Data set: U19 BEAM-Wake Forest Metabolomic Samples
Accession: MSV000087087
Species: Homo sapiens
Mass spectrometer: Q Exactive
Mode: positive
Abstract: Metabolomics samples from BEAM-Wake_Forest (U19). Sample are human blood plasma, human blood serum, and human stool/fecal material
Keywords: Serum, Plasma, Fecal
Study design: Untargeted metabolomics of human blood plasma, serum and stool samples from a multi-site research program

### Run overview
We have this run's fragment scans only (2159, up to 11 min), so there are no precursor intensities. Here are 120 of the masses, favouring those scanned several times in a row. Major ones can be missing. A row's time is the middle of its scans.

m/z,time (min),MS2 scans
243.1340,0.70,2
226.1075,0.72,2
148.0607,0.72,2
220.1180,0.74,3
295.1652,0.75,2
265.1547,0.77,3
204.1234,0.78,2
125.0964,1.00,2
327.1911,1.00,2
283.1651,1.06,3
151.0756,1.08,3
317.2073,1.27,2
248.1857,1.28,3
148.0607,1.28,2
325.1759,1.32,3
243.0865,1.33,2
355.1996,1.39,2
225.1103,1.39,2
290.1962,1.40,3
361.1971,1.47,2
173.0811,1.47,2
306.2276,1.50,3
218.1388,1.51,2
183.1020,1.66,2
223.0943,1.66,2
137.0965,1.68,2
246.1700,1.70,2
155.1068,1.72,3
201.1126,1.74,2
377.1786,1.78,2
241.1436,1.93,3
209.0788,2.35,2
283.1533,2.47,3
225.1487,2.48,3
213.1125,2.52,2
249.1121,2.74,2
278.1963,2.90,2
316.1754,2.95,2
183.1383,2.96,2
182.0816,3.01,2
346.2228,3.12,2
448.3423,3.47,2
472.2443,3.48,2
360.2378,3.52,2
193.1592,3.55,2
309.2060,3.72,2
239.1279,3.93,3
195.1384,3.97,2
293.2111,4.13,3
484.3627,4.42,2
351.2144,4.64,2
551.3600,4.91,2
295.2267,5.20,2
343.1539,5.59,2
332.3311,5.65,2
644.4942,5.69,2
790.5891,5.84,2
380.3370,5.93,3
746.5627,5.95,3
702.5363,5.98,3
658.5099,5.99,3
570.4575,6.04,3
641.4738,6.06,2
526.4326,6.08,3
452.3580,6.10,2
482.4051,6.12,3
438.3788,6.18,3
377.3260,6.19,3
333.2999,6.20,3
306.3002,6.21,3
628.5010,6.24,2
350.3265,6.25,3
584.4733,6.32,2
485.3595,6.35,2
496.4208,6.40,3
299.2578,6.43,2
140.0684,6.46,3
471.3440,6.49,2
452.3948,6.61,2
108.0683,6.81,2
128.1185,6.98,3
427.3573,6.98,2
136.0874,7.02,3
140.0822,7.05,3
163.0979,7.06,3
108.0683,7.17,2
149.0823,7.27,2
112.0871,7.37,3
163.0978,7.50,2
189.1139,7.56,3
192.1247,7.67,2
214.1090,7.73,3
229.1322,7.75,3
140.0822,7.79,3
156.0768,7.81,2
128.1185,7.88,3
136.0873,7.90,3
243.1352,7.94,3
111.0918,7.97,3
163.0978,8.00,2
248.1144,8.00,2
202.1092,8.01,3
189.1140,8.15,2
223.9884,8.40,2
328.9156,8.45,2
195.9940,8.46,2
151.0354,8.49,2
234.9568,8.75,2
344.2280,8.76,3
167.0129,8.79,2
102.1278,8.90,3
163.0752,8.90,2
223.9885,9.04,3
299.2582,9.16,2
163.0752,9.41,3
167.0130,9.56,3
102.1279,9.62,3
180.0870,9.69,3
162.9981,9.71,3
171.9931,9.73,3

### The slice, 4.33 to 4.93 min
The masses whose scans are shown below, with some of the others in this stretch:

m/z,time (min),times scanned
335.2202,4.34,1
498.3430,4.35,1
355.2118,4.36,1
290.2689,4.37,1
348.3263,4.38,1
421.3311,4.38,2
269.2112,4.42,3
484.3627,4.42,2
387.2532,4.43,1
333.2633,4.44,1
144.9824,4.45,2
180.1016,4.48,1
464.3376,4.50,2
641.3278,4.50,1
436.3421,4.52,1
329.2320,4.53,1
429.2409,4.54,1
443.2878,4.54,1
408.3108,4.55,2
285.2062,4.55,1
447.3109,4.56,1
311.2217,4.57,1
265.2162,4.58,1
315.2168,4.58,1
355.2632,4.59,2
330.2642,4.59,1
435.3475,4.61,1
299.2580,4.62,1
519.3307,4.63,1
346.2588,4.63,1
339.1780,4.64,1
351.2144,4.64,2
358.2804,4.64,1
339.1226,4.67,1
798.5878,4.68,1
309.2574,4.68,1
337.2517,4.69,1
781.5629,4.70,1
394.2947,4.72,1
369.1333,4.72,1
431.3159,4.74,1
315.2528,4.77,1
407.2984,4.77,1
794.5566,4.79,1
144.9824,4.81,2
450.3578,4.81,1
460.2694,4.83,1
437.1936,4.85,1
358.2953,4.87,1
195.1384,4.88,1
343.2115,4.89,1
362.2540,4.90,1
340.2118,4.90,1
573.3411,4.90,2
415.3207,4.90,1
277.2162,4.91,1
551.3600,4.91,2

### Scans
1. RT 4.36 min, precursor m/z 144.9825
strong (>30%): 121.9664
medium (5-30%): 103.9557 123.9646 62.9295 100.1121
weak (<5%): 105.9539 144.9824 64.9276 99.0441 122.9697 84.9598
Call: Reads as inorganic or metal-containing ion. (p = 0.80)

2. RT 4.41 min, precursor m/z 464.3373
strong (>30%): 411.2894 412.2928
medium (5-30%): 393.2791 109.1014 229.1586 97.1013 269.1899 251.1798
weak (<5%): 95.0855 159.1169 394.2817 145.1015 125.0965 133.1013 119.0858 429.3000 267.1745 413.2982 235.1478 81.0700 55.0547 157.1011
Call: C27H46NO5+; most likely C27H42O5 as [M+NH4]+. No structure assigned. (p = 0.84). Likely class: Steroids and steroid derivatives.
Assigned peaks:
  95.0855 = C7H11+
  97.1013 = C7H13+
  109.1014 = C8H13+
  229.1586 = C16H21O+
  251.1798 = C19H23+
  393.2791 = C27H37O2+
  411.2894 = C27H39O3+ loss of 2 H2O + NH3

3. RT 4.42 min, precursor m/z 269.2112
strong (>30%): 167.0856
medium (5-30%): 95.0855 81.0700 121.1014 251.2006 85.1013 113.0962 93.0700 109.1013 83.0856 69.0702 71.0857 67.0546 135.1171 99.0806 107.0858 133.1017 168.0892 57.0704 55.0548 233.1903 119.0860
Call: Composition C16H29O3+; not identified further. Much of the strong signal is not assigned to this ion.

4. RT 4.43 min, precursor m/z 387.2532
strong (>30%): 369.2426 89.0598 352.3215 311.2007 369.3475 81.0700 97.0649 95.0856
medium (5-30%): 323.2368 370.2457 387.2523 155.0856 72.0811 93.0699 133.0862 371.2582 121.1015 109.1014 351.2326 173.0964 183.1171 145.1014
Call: C24H35O4+; most likely C24H34O4 as [M+H]+. No structure assigned. (p = 0.91). Likely class: Steroids and steroid derivatives.
Assigned peaks:
  81.0700 = C6H9+
  93.0699 = C7H9+
  95.0856 = C7H11+
  97.0649 = C6H9O+
  109.1014 = C8H13+
  121.1015 = C9H13+
  145.1014 = C11H13+
  155.0856 = C12H11+
  173.0964 = C12H13O+
  183.1171 = C14H15+
  311.2007 = C21H27O2+ loss of C3H8O2
  323.2368 = C23H31O+ loss of CH2O2 + H2O
  351.2326 = C24H31O2+ loss of 2 H2O
  369.2426 = C24H33O3+ loss of H2O
  387.2523 = C24H35O4+ precursor
Possible structures for C24H34O4 [M+H]+ (probability):
  12alpha-hydroxy-3-oxochola-4,6-dien-24-oate, CC(CCC(=O)O)C1CCC2C3C=CC4=CC(=O)CCC4(C)C3CC(O)C12C, p=12%
  Proligestone, CCC1OC2(C(C)=O)CCC3(O1)C1CCC4=CC(=O)CCC4(C)C1CCC23C, p=8%
  CC(CCC(=O)O)C1CCC2C3C(=O)CC4=CC(=O)CCC4(C)C3CCC12C (in silico), p=5%
  something else, p=75%

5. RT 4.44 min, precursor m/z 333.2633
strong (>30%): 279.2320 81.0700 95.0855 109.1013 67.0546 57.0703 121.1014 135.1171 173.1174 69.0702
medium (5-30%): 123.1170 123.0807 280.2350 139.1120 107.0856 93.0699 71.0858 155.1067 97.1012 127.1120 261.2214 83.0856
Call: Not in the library, but it fragments like FA 18:1;O2 offset by +18.0106 = +H2O. 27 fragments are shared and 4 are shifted. That gives C18H37O5+. The link is tentative.
Assigned peaks:
  57.0703 = C4H9+
  67.0546 = C5H7+
  69.0702 = C5H9+
  71.0858 = C5H11+
  81.0700 = C6H9+
  83.0856 = C6H11+
  93.0699 = C7H9+
  95.0855 = C7H11+
  97.1012 = C7H13+
  107.0856 = C8H11+
  109.1013 = C8H13+
  121.1014 = C9H13+
  123.0807 = C8H11O+
  123.1170 = C9H15+
  127.1120 = C8H15O+
  135.1171 = C10H15+
  139.1120 = C9H15O+
  261.2214 = C18H29O+
  279.2320 = C18H31O2+ loss of 3 H2O

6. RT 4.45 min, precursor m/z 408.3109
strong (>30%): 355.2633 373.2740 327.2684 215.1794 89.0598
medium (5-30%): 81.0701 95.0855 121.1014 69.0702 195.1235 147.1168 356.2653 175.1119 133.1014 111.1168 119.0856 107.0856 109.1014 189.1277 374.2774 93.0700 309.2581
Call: Likely 12-Ketolithocholic acid, CC(CCC(=O)O)C1CCC2C3CCC4CC(O)CCC4(C)C3CC(=O)C12C or a close isomer (C24H38O4, [M+NH4]+). (p = 0.75). Likely class: Steroids and steroid derivatives.
Assigned peaks:
  69.0702 = C5H9+
  81.0701 = C6H9+
  93.0700 = C7H9+
  95.0855 = C7H11+
  107.0856 = C8H11+
  109.1014 = C8H13+
  111.1168 = C8H15+
  119.0856 = C9H11+
  121.1014 = C9H13+
  133.1014 = C10H13+
  147.1168 = C11H15+
  175.1119 = C12H15O+
  189.1277 = C13H17O+
  215.1794 = C16H23+
  309.2581 = C23H33+
  327.2684 = C23H35O+
  355.2633 = C24H35O2+ loss of 2 H2O + NH3
  373.2740 = C24H37O3+ loss of H2O + NH3
Possible structures for C24H38O4 [M+NH4]+ (probability):
  12-Ketolithocholic acid, CC(CCC(=O)O)C1CCC2C3CCC4CC(O)CCC4(C)C3CC(=O)C12C, p=9%
  3a,7k-chenodeoxy-cholic-acid, CC(CCC(=O)O)C1CCC2C3C(=O)CC4CC(O)CCC4(C)C3CCC12C, p=4%
  something else, p=87%

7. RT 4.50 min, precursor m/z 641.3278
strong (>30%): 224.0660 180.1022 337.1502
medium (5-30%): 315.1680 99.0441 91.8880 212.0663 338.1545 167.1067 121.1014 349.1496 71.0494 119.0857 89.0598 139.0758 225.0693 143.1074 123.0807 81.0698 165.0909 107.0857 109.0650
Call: Small ions: 143.1074 C8H15O2+, 139.0758 C8H11O2+, 123.0807 C8H11O+, 121.1014 C9H13+, 119.0857 C9H11+, 109.0650 C7H9O+, 107.0857 C8H11+, 99.0441 C5H7O2+, 89.0598 C4H9O2+, 81.0698 C6H9+, 71.0494 C4H7O+. No formula scored well. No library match.

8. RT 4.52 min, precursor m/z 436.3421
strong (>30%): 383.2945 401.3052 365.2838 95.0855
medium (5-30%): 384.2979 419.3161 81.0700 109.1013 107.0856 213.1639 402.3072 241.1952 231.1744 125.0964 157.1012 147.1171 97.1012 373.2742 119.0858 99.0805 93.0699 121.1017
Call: C26H46NO4+; most likely C26H42O4 as [M+NH4]+. No structure assigned. (p = 0.97).
Assigned peaks:
  81.0700 = C6H9+
  93.0699 = C7H9+
  95.0855 = C7H11+
  97.1012 = C7H13+
  99.0805 = C6H11O+
  107.0856 = C8H11+
  109.1013 = C8H13+
  119.0858 = C9H11+
  121.1017 = C9H13+
  125.0964 = C8H13O+
  147.1171 = C11H15+
  157.1012 = C12H13+
  213.1639 = C16H21+
  231.1744 = C16H23O+
  365.2838 = C26H37O+
  373.2742 = C24H37O3+
  383.2945 = C26H39O2+ loss of 2 H2O + NH3
  401.3052 = C26H41O3+ loss of H2O + NH3
  419.3161 = C26H43O4+ loss of NH3

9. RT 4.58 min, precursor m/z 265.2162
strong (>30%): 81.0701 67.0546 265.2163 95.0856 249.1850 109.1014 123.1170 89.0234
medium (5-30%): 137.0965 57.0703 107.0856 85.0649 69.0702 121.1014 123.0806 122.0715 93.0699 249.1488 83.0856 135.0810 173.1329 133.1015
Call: Composition C17H29O2+; not identified further. (p = 1.00).
Assigned peaks:
  57.0703 = C4H9+
  67.0546 = C5H7+
  69.0702 = C5H9+
  81.0701 = C6H9+
  83.0856 = C6H11+
  85.0649 = C5H9O+
  93.0699 = C7H9+
  95.0856 = C7H11+
  107.0856 = C8H11+
  109.1014 = C8H13+
  121.1014 = C9H13+
  123.0806 = C8H11O+
  123.1170 = C9H15+
  133.1015 = C10H13+
  135.0810 = C9H11O+
  137.0965 = C9H13O+
  249.1850 = C16H25O2+ loss of CH4
  265.2163 = C17H29O2+ precursor

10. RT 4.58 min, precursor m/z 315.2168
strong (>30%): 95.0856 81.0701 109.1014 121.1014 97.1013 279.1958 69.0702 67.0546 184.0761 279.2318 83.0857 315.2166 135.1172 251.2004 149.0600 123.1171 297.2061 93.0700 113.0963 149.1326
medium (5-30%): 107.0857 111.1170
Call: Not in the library, but it fragments like Acaranoic acid (CCCCCCCCCCC1CC(C(=O)O)C(C)C(=O)O1) offset by +15.9949 = +O. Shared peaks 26, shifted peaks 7. That gives C17H30O5 ([M+H]+). The formula is firmer than the structure.
Assigned peaks:
  67.0546 = C5H7+
  69.0702 = C5H9+
  81.0701 = C6H9+
  83.0857 = C6H11+
  93.0700 = C7H9+
  95.0856 = C7H11+
  97.1013 = C7H13+
  107.0857 = C8H11+
  109.1014 = C8H13+
  111.1170 = C8H15+
  113.0963 = C7H13O+
  121.1014 = C9H13+
  123.1171 = C9H15+
  135.1172 = C10H15+
  149.1326 = C11H17+
  251.2004 = C16H27O2+ loss of CH2O2 + H2O
  279.1958 = C17H27O3+ loss of 2 H2O
  297.2061 = C17H29O4+ loss of H2O
  315.2166 = C17H31O5+ precursor

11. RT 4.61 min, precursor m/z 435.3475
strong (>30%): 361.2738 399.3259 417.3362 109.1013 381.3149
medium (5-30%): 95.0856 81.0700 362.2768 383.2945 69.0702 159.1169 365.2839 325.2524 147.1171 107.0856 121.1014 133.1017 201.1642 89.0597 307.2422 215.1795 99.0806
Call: Composition C27H47O4+; not identified further. (p = 1.00). Likely class: Steroids and steroid derivatives.
Assigned peaks:
  69.0702 = C5H9+
  81.0700 = C6H9+
  95.0856 = C7H11+
  99.0806 = C6H11O+
  107.0856 = C8H11+
  109.1013 = C8H13+
  121.1014 = C9H13+
  133.1017 = C10H13+
  147.1171 = C11H15+
  159.1169 = C12H15+
  201.1642 = C15H21+
  215.1795 = C16H23+
  361.2738 = C23H37O3+ loss of C4H10O
  365.2839 = C26H37O+
  381.3149 = C27H41O+ loss of 3 H2O
  383.2945 = C26H39O2+
  399.3259 = C27H43O2+ loss of 2 H2O
  417.3362 = C27H45O3+ loss of H2O

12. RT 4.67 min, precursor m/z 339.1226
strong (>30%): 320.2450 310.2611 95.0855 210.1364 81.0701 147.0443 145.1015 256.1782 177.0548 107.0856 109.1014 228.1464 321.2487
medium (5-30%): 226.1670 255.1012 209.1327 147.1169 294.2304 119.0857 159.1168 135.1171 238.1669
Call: Ion formula probably C20H19O5+.

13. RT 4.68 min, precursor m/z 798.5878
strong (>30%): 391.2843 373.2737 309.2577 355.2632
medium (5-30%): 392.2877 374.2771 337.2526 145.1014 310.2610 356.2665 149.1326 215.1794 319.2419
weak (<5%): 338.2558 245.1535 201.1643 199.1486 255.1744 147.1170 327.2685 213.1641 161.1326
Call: Likely 12-Ketolithocholic acid, CC(CCC(=O)O)C1CCC2C3CCC4CC(O)CCC4(C)C3CC(=O)C12C or a close isomer (C24H38O4, [2M+NH4]+). (p = 0.78). Likely class: Steroids and steroid derivatives. This ion alone may not settle the call.
Assigned peaks:
  145.1014 = C11H13+
  149.1326 = C11H17+
  215.1794 = C16H23+
  309.2577 = C23H33+
  319.2419 = C24H31+
  337.2526 = C24H33O+
  355.2632 = C24H35O2+
  373.2737 = C24H37O3+
  391.2843 = C24H39O4+

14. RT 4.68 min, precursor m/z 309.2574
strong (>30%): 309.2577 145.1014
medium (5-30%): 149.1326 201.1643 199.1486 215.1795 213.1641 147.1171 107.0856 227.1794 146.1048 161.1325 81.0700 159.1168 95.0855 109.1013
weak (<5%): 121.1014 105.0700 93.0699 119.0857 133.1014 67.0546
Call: Composition C23H33+; not identified further. May be an in-source fragment. (p = 0.96).
Assigned peaks:
  67.0546 = C5H7+
  81.0700 = C6H9+
  93.0699 = C7H9+
  95.0855 = C7H11+
  105.0700 = C8H9+
  107.0856 = C8H11+
  109.1013 = C8H13+
  119.0857 = C9H11+
  121.1014 = C9H13+
  133.1014 = C10H13+
  145.1014 = C11H13+
  147.1171 = C11H15+
  149.1326 = C11H17+
  159.1168 = C12H15+
  161.1325 = C12H17+
  199.1486 = C15H19+
  201.1643 = C15H21+
  213.1641 = C16H21+ loss of C7H12
  215.1795 = C16H23+ loss of C7H10
  227.1794 = C17H23+ loss of C6H10
  309.2577 = C23H33+ precursor

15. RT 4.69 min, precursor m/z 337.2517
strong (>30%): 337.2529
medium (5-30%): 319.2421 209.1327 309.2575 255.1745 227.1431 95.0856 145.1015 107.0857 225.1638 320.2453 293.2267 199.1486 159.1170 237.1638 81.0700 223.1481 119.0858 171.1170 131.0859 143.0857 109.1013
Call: Composition C24H33O+; not identified further. May be an in-source fragment. (p = 0.90).
Assigned peaks:
  81.0700 = C6H9+
  95.0856 = C7H11+
  107.0857 = C8H11+
  109.1013 = C8H13+
  119.0858 = C9H11+
  131.0859 = C10H11+
  143.0857 = C11H11+
  145.1015 = C11H13+
  159.1170 = C12H15+
  171.1170 = C13H15+
  199.1486 = C15H19+
  209.1327 = C16H17+
  223.1481 = C17H19+
  225.1638 = C17H21+
  227.1431 = C16H19O+
  237.1638 = C18H21+
  255.1745 = C18H23O+ loss of C6H10
  293.2267 = C22H29+ loss of C2H4O
  309.2575 = C23H33+ loss of CO
  319.2421 = C24H31+ loss of H2O
  337.2529 = C24H33O+ precursor

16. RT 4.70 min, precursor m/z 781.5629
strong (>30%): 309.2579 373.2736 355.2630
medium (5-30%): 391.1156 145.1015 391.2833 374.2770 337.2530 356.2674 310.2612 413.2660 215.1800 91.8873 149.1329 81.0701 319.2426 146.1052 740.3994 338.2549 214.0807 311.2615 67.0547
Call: Appears at about the same time as scan 13, and the two masses fit one molecule, C24H38O4, as [2M+NH4]+ there and [2M+H]+ here. That would make the ion C48H77O8+.
Assigned peaks:
  67.0547 = C5H7+
  81.0701 = C6H9+
  145.1015 = C11H13+
  149.1329 = C11H17+
  215.1800 = C16H23+
  309.2579 = C23H33+
  319.2426 = C24H31+
  337.2530 = C24H33O+
  355.2630 = C24H35O2+
  373.2736 = C24H37O3+

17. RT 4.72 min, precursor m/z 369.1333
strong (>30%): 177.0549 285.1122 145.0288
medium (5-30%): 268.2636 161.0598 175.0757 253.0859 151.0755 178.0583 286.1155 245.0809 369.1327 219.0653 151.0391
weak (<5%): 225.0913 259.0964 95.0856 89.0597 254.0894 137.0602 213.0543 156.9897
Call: Neutral formula C21H20O6 ([M+H]+); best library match curcumin, SMILES COc1cc(C=CC(=O)CC(=O)C=Cc2ccc(O)c(OC)c2)ccc1O. Ambiguous: COc1cc(C=CC(=O)C=C(O)C=Cc2ccc(O)c(OC)c2)ccc1O fits too. Compound class: Phenylpropanoids and polyketides / Diarylheptanoids.
Assigned peaks:
  137.0602 = C8H9O2+
  145.0288 = C9H5O2+
  151.0391 = C8H7O3+
  151.0755 = C9H11O2+
  161.0598 = C10H9O2+
  175.0757 = C11H11O2+
  177.0549 = C10H9O3+
  213.0543 = C13H9O3+
  219.0653 = C12H11O4+
  245.0809 = C14H13O4+
  253.0859 = C16H13O3+
  259.0964 = C15H15O4+
  285.1122 = C17H17O4+ loss of C4H4O2
  369.1327 = C21H21O6+ precursor

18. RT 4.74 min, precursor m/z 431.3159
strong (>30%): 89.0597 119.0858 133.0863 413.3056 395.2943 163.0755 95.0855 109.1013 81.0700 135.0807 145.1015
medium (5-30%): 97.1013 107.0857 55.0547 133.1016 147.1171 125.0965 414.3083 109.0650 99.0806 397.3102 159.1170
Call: Composition C27H43O4+; not identified further. (p = 1.00).
Assigned peaks:
  55.0547 = C4H7+
  81.0700 = C6H9+
  95.0855 = C7H11+
  97.1013 = C7H13+
  99.0806 = C6H11O+
  107.0857 = C8H11+
  109.0650 = C7H9O+
  109.1013 = C8H13+
  119.0858 = C9H11+
  125.0965 = C8H13O+
  133.1016 = C10H13+
  135.0807 = C9H11O+
  145.1015 = C11H13+
  147.1171 = C11H15+
  159.1170 = C12H15+
  163.0755 = C10H11O2+
  395.2943 = C27H39O2+ loss of 2 H2O
  413.3056 = C27H41O3+ loss of H2O

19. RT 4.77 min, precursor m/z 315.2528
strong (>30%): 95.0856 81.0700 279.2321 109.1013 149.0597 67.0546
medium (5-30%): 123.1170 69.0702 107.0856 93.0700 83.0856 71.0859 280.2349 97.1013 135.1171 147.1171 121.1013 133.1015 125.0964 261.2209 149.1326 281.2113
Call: C18H35O4+; most likely C18H34O4 as [M+H]+. No structure assigned. (p = 0.78).
Assigned peaks:
  67.0546 = C5H7+
  69.0702 = C5H9+
  71.0859 = C5H11+
  81.0700 = C6H9+
  83.0856 = C6H11+
  93.0700 = C7H9+
  95.0856 = C7H11+
  97.1013 = C7H13+
  107.0856 = C8H11+
  109.1013 = C8H13+
  121.1013 = C9H13+
  123.1170 = C9H15+
  125.0964 = C8H13O+
  133.1015 = C10H13+
  135.1171 = C10H15+
  147.1171 = C11H15+
  149.1326 = C11H17+
  261.2209 = C18H29O+ loss of 3 H2O
  279.2321 = C18H31O2+ loss of 2 H2O
  281.2113 = C17H29O3+
Possible structures for C18H34O4 [M+H]+ (probability):
  18-hydroxy-(9,10)-epoxy-octadecanoate, O=C(O)CCCCCCCC1OC1CCCCCCCCO, p=10%
  something else, p=90%

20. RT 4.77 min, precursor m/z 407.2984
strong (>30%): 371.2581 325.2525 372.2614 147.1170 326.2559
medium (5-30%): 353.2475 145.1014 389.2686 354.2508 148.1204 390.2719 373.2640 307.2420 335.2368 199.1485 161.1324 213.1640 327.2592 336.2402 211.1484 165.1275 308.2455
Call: [M+NH4]+ of C24H36O4; best candidate, uncertain: 3,12-Diketocholanic acid, CC(CCC(=O)O)C1CCC2C3CCC4CC(=O)CCC4(C)C3CC(=O)C12C. (p = 0.51) Likely class: Steroids and steroid derivatives. The selected precursor is its M+1 isotope peak.

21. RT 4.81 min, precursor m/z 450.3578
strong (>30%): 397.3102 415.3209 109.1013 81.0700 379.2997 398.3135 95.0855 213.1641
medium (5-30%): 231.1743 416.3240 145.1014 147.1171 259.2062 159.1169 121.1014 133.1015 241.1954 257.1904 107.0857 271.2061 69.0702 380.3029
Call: C27H48NO4+; most likely C27H44O4 as [M+NH4]+. No structure assigned. (p = 0.94). Likely class: Steroids and steroid derivatives.
Assigned peaks:
  69.0702 = C5H9+
  81.0700 = C6H9+
  95.0855 = C7H11+
  107.0857 = C8H11+
  109.1013 = C8H13+
  121.1014 = C9H13+
  133.1015 = C10H13+
  145.1014 = C11H13+
  147.1171 = C11H15+
  159.1169 = C12H15+
  213.1641 = C16H21+
  231.1743 = C16H23O+
  241.1954 = C18H25+
  259.2062 = C18H27O+
  379.2997 = C27H39O+
  397.3102 = C27H41O2+ loss of 2 H2O + NH3
  415.3209 = C27H43O3+ loss of H2O + NH3

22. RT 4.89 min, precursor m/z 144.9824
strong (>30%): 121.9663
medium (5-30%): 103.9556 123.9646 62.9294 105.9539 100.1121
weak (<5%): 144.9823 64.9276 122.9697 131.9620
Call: Reads as inorganic or metal-containing ion. (p = 0.80)

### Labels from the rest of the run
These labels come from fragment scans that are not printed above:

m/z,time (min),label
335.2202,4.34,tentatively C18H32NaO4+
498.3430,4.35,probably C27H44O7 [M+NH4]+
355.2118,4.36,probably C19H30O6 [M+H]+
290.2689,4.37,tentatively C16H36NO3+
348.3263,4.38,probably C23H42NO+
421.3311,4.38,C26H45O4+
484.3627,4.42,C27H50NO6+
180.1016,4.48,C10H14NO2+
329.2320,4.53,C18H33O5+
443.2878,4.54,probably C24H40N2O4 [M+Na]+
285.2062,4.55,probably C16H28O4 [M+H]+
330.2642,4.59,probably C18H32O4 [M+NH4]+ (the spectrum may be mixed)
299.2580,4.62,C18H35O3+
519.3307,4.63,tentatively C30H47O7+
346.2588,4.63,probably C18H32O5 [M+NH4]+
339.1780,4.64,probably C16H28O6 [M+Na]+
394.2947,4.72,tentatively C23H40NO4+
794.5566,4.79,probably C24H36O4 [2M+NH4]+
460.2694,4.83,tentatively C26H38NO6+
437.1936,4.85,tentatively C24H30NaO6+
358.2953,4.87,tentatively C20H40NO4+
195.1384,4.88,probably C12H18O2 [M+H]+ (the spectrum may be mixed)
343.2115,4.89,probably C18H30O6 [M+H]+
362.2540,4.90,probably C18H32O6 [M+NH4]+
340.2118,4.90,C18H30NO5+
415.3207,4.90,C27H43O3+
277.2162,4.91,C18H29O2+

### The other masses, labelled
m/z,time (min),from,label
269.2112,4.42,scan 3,probably C16H29O3+ (the spectrum may be mixed)
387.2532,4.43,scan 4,probably C24H34O4 [M+H]+
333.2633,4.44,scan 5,C18H37O5+
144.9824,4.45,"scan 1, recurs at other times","probably an inorganic or metal-containing ion (perhaps background, or a peak's tail)"
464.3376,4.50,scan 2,probably C27H42O5 [M+NH4]+
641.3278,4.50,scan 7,unassigned
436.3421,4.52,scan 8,probably C26H42O4 [M+NH4]+
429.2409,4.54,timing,probably [M+K]+ of the molecule that gives 408.3108 (likely 12-Ketolithocholic acid or an isomer)
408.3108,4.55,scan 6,"likely 12-Ketolithocholic acid or an isomer, C24H38O4 [M+NH4]+"
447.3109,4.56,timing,probably [M+H]+ of the molecule that gives 464.3376 (C27H42O5)
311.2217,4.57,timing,probably [M+H-H2O]+ of the molecule that gives 346.2588 (C18H32O5)
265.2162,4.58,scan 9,C17H29O2+
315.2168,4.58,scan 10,probably C17H30O5 [M+H]+
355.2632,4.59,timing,probably [M+H-2H2O]+ of the molecule that gives 408.3108 (likely 12-Ketolithocholic acid or an isomer)
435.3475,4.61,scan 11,C27H47O4+
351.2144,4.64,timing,probably [M+Na]+ of the molecule that gives 346.2588 (C18H32O5)
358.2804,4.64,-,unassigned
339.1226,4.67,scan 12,tentatively C20H19O5+
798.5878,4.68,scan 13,"likely 12-Ketolithocholic acid or an isomer, C24H38O4 [2M+NH4]+"
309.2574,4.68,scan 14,probably C23H33+
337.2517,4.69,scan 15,C24H33O+
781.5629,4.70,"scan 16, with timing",probably [2M+H]+ of the molecule that gives 798.5878 (likely 12-Ketolithocholic acid or an isomer)
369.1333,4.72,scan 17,"putatively curcumin or an isomer, C21H20O6 [M+H]+"
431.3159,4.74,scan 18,C27H43O4+
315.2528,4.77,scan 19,probably C18H34O4 [M+H]+
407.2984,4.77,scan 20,perhaps an isotope peak of C24H40NO4+
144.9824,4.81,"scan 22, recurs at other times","probably an inorganic or metal-containing ion (perhaps background, or a peak's tail)"
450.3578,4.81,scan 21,probably C27H44O4 [M+NH4]+
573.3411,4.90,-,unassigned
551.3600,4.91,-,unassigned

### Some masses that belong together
- At 4.50 min, 2 masses probably come from one molecule, C27H42O5: 464.3376 [M+NH4]+ and 447.3109 [M+H]+.
- At 4.55 min, 3 masses probably come from one molecule, likely 12-Ketolithocholic acid or an isomer (C24H38O4): 408.3108 [M+NH4]+, 429.2409 [M+K]+ and 355.2632 [M+H-2H2O]+.
- At 4.63 min, 3 masses probably come from one molecule, C18H32O5: 346.2588 [M+NH4]+, 351.2144 [M+Na]+ and 311.2217 [M+H-H2O]+.
- At 4.68 min, 2 masses probably come from one molecule, likely 12-Ketolithocholic acid or an isomer (C24H38O4): 798.5878 [2M+NH4]+ and 781.5629 [2M+H]+.